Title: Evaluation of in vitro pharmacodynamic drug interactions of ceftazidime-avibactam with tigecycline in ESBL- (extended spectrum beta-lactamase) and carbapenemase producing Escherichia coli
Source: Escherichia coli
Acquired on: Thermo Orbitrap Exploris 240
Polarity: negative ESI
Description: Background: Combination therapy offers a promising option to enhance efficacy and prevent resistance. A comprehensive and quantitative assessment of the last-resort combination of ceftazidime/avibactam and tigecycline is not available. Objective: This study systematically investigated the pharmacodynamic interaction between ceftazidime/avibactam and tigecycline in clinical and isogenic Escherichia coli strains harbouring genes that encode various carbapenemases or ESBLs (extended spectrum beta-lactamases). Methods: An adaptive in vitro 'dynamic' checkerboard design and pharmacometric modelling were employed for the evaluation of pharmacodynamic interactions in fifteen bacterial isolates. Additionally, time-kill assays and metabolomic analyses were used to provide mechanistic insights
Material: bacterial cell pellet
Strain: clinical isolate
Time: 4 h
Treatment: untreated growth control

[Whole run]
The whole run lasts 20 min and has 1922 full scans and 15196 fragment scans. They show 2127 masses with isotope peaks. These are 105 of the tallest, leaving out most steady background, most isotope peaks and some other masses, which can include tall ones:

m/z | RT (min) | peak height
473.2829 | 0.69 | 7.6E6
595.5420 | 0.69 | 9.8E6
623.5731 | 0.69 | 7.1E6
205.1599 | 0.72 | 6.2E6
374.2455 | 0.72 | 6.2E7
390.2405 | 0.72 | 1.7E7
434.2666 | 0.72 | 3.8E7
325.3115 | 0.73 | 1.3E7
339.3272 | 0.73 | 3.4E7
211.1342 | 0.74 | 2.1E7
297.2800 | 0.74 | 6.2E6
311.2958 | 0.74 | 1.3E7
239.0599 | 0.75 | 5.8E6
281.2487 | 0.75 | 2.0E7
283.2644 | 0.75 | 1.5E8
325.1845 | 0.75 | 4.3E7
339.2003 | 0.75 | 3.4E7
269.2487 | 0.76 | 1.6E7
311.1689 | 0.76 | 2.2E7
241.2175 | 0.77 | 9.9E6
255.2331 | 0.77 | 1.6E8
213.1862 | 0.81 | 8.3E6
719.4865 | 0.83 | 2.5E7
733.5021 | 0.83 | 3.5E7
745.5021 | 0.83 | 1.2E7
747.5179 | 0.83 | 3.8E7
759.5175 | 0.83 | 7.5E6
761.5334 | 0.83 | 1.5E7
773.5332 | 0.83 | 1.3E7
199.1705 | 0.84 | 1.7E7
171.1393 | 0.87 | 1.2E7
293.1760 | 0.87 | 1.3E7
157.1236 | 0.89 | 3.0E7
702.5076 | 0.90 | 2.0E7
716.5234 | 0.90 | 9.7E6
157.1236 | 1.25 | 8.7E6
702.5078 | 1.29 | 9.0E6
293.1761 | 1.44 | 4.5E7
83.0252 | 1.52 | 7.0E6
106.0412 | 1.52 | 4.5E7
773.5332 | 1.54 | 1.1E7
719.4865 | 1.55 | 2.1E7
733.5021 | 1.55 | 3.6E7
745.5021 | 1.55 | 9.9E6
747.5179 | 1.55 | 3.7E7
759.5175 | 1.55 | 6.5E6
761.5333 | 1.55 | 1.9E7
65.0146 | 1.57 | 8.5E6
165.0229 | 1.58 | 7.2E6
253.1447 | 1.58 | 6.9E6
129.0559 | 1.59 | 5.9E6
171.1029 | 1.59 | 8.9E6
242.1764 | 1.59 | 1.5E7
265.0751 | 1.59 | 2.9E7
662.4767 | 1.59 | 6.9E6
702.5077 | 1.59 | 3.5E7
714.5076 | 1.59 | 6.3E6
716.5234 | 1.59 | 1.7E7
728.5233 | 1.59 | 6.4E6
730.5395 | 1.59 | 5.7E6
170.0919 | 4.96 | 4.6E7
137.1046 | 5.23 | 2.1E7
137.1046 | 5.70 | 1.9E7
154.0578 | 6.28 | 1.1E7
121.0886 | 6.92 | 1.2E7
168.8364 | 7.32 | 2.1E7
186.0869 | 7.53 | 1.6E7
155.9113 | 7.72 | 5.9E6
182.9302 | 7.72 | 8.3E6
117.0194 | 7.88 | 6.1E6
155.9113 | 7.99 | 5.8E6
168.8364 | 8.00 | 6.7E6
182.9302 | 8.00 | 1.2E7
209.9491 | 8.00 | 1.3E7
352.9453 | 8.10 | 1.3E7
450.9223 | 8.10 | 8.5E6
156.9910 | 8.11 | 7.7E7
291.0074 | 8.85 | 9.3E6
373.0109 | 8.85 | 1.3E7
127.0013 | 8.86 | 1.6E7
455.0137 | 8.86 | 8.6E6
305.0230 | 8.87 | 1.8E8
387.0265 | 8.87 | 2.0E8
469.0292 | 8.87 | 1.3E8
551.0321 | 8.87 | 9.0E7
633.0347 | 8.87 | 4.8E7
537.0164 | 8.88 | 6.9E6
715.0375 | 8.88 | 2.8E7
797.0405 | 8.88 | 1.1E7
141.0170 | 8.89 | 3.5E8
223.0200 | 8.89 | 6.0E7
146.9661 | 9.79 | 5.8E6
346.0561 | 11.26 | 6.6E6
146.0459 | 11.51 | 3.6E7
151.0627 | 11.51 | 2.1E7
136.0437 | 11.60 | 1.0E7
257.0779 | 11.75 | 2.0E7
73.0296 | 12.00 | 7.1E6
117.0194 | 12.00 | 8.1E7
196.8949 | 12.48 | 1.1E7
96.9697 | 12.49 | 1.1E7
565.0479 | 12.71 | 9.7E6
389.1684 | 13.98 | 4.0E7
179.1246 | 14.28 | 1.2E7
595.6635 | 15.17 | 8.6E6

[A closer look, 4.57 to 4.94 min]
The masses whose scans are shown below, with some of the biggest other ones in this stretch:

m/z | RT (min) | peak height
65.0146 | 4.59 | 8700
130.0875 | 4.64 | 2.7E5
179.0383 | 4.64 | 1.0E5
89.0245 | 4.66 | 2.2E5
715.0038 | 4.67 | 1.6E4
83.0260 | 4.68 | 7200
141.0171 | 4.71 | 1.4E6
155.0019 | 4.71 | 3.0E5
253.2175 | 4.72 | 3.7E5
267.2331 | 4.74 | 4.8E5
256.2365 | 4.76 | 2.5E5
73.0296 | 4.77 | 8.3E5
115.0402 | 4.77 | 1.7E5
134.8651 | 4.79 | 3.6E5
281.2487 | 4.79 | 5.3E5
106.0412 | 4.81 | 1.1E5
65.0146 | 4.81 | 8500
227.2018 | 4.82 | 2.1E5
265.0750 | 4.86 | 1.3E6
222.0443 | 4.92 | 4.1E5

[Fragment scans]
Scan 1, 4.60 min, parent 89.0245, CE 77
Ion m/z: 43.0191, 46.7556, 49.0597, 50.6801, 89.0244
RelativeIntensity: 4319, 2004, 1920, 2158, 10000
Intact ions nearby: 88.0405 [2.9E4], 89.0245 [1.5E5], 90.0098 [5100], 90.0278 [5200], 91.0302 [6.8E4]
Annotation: Mass differences fit CH2O2 to 43.0191. Ion formula C3H5O3-; adduct and structure open. A better scan would help confirm this.

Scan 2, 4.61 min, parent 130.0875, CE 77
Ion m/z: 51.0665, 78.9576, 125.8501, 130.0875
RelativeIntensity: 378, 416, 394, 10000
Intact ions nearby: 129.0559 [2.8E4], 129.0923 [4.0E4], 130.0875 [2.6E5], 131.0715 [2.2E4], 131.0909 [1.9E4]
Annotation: Ion formula C6H12NO2-; adduct and structure open.

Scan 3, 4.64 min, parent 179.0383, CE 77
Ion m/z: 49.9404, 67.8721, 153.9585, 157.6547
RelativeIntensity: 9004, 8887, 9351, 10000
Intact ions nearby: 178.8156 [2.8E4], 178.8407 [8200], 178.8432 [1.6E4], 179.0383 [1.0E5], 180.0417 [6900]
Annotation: Tentative composition C6H11O4S-. Another ion of the same compound would help confirm this. Much of the strong signal is not assigned to this ion.

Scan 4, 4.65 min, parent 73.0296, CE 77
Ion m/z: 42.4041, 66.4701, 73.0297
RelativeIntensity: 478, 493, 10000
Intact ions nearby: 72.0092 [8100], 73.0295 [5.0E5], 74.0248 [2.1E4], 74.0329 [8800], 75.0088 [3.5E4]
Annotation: Tentative composition C3H5O2-. A better scan would help confirm this.

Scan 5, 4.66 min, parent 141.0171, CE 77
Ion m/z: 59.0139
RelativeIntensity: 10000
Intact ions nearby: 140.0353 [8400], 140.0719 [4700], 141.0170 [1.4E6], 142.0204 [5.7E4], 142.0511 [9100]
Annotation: Tentative composition C4H6NaO4-. Another ion of the same compound would help confirm this. (p = 0.84)

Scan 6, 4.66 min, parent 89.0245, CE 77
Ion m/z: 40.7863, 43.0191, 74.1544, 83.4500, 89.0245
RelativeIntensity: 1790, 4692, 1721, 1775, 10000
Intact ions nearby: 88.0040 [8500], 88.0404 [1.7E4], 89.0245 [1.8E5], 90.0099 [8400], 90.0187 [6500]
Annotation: Mass differences fit CH2O2 to 43.0191. Ion formula C3H5O3-; adduct and structure open. A better scan would help confirm this.

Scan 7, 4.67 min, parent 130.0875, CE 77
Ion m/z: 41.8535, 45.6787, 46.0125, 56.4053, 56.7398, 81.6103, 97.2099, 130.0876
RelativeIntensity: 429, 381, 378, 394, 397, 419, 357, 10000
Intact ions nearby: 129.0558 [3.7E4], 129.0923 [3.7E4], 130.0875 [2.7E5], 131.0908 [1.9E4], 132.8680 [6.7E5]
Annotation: Ion formula C6H12NO2-; adduct and structure open. A better scan would help confirm this.

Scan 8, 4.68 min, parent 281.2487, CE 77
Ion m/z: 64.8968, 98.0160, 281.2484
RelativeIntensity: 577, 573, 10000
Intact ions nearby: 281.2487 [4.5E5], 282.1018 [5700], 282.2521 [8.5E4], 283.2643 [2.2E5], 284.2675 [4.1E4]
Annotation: Ion formula C18H33O2-; adduct and structure open. A better scan would help confirm this.

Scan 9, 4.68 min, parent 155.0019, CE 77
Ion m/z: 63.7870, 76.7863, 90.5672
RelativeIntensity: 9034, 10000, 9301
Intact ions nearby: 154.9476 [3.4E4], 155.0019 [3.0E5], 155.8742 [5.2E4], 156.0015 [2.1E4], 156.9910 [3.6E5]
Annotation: Tentative composition C3H7O5S-. A better scan would help confirm this. Much of the strong signal is not assigned to this ion.

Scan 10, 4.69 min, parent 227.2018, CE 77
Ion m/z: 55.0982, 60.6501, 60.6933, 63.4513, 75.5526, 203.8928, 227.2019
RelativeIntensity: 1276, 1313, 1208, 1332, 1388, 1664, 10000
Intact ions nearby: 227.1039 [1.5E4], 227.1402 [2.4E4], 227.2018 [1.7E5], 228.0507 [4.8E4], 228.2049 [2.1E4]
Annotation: Tentative composition C14H27O2-. A better scan would help confirm this.

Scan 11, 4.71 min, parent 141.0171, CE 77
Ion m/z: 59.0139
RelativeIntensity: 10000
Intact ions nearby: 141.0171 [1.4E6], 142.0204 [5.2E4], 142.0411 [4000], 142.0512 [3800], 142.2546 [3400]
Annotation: Tentative composition C4H6NaO4-. Another ion of the same compound would help confirm this. (p = 0.90)

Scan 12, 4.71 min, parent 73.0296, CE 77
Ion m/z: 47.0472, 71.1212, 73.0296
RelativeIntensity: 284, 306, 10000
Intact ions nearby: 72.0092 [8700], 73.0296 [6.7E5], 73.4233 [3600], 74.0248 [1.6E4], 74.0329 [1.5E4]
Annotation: Ion formula C3H5O2-; adduct and structure open. A better scan would help confirm this.

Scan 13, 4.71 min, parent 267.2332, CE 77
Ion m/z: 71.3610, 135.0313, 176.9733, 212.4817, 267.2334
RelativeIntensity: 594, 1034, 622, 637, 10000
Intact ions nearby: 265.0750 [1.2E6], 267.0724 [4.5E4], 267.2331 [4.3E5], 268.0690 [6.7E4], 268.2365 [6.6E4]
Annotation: Tentative composition C17H31O2-. A better scan would help confirm this.

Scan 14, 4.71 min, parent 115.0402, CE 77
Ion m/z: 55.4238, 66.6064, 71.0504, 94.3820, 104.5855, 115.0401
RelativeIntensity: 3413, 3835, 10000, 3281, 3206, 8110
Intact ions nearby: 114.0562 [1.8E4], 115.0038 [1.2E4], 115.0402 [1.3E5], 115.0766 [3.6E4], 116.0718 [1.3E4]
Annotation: Mass differences fit CO2 to 71.0504. Ion formula C5H7O3-; adduct and structure open. A better scan would help confirm this.

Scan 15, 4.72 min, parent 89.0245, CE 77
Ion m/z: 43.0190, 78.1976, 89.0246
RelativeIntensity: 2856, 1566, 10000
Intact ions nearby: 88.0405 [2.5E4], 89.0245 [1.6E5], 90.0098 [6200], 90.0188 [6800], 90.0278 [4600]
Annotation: Mass differences fit CH2O2 to 43.0190. Ion formula C3H5O3-; adduct and structure open. A better scan would help confirm this. (p = 0.98)

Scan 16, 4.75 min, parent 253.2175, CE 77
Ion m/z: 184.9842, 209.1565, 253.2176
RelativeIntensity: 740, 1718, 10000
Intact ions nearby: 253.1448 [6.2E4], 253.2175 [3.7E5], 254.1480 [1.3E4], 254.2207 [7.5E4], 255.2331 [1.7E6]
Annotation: Ion formula C16H29O2-; adduct and structure open. A better scan would help confirm this.

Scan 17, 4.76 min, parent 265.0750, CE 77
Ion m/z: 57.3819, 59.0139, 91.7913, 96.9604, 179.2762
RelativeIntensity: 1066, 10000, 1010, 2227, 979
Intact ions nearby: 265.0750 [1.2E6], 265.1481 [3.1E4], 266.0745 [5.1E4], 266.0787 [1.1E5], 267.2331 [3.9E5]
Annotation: C10H17O6S-; most likely C10H18O6S as [M-H]-. No structure assigned. A better scan would help confirm this. (p = 0.72)

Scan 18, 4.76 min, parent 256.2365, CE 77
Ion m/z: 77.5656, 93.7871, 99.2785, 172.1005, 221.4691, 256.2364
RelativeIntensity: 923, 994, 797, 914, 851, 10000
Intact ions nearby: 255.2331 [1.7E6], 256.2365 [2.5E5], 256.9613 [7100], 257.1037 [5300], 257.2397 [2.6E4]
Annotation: Tentative composition C16H31O2-. What was isolated is the M+1 isotope of that ion.

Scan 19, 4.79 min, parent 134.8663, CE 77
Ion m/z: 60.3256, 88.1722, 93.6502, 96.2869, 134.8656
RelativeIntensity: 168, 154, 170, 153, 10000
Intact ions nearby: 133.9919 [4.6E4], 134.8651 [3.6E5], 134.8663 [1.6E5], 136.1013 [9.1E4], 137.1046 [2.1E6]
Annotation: Reads as inorganic or metal-containing ion. A better scan would help confirm this. (p = 0.78)

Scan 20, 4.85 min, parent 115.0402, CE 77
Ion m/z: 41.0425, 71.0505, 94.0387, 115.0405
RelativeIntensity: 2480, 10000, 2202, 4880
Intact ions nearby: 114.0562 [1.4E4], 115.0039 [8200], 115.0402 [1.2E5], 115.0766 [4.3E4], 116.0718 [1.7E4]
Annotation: C5H7O3-; most likely C5H8O3 as [M-H]-. No structure assigned. (p = 0.93)

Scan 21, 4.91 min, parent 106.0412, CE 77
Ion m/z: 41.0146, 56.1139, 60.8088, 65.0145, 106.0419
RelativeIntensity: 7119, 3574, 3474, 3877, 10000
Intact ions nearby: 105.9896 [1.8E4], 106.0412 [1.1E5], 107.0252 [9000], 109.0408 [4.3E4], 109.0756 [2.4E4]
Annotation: C5H4N3-; most likely C5H5N3 as [M-H]-. No structure assigned. (p = 0.89).
Structure candidates for C5H5N3 [M-H]-, most likely first: 5-ethynyl-1H-imidazol-2-amine, C#Cc1cnc(N)[nH]1: 0.11; CC(CC#N)=NC#N (in silico): 0.04; none of these: 0.85

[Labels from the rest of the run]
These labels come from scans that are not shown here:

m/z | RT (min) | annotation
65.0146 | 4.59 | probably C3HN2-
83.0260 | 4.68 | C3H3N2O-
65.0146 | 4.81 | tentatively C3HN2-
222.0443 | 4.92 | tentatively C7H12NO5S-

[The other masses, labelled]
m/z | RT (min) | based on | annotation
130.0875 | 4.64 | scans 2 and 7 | probably C6H12NO2-
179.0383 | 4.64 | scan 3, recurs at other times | tentatively C6H11O4S- (the spectrum may be mixed) (perhaps background, or a peak's tail)
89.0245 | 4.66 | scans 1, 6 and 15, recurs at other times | probably C3H5O3- (perhaps background, or a peak's tail)
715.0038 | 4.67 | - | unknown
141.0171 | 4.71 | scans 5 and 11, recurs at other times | tentatively C4H6NaO4- (perhaps background, or a peak's tail)
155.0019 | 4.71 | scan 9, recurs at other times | tentatively C3H7O5S- (the spectrum may be mixed) (perhaps background, or a peak's tail)
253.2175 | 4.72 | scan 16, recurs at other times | probably C16H29O2- (perhaps background, or a peak's tail)
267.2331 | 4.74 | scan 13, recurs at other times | tentatively C17H31O2- (perhaps background, or a peak's tail)
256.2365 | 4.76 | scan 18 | perhaps an isotope peak of C16H31O2-
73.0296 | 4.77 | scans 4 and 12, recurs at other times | tentatively C3H5O2- (perhaps background, or a peak's tail)
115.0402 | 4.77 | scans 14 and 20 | probably C5H8O3 [M-H]-
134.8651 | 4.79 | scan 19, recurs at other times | probably an inorganic or metal-containing ion (perhaps background, or a peak's tail)
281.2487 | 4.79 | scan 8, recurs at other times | probably C18H33O2- (perhaps background, or a peak's tail)
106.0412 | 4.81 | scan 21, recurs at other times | probably C5H5N3 [M-H]- (perhaps background, or a peak's tail)
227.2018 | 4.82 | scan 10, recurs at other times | tentatively C14H27O2- (perhaps background, or a peak's tail)
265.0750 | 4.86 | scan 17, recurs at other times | probably C10H18O6S [M-H]- (perhaps background, or a peak's tail)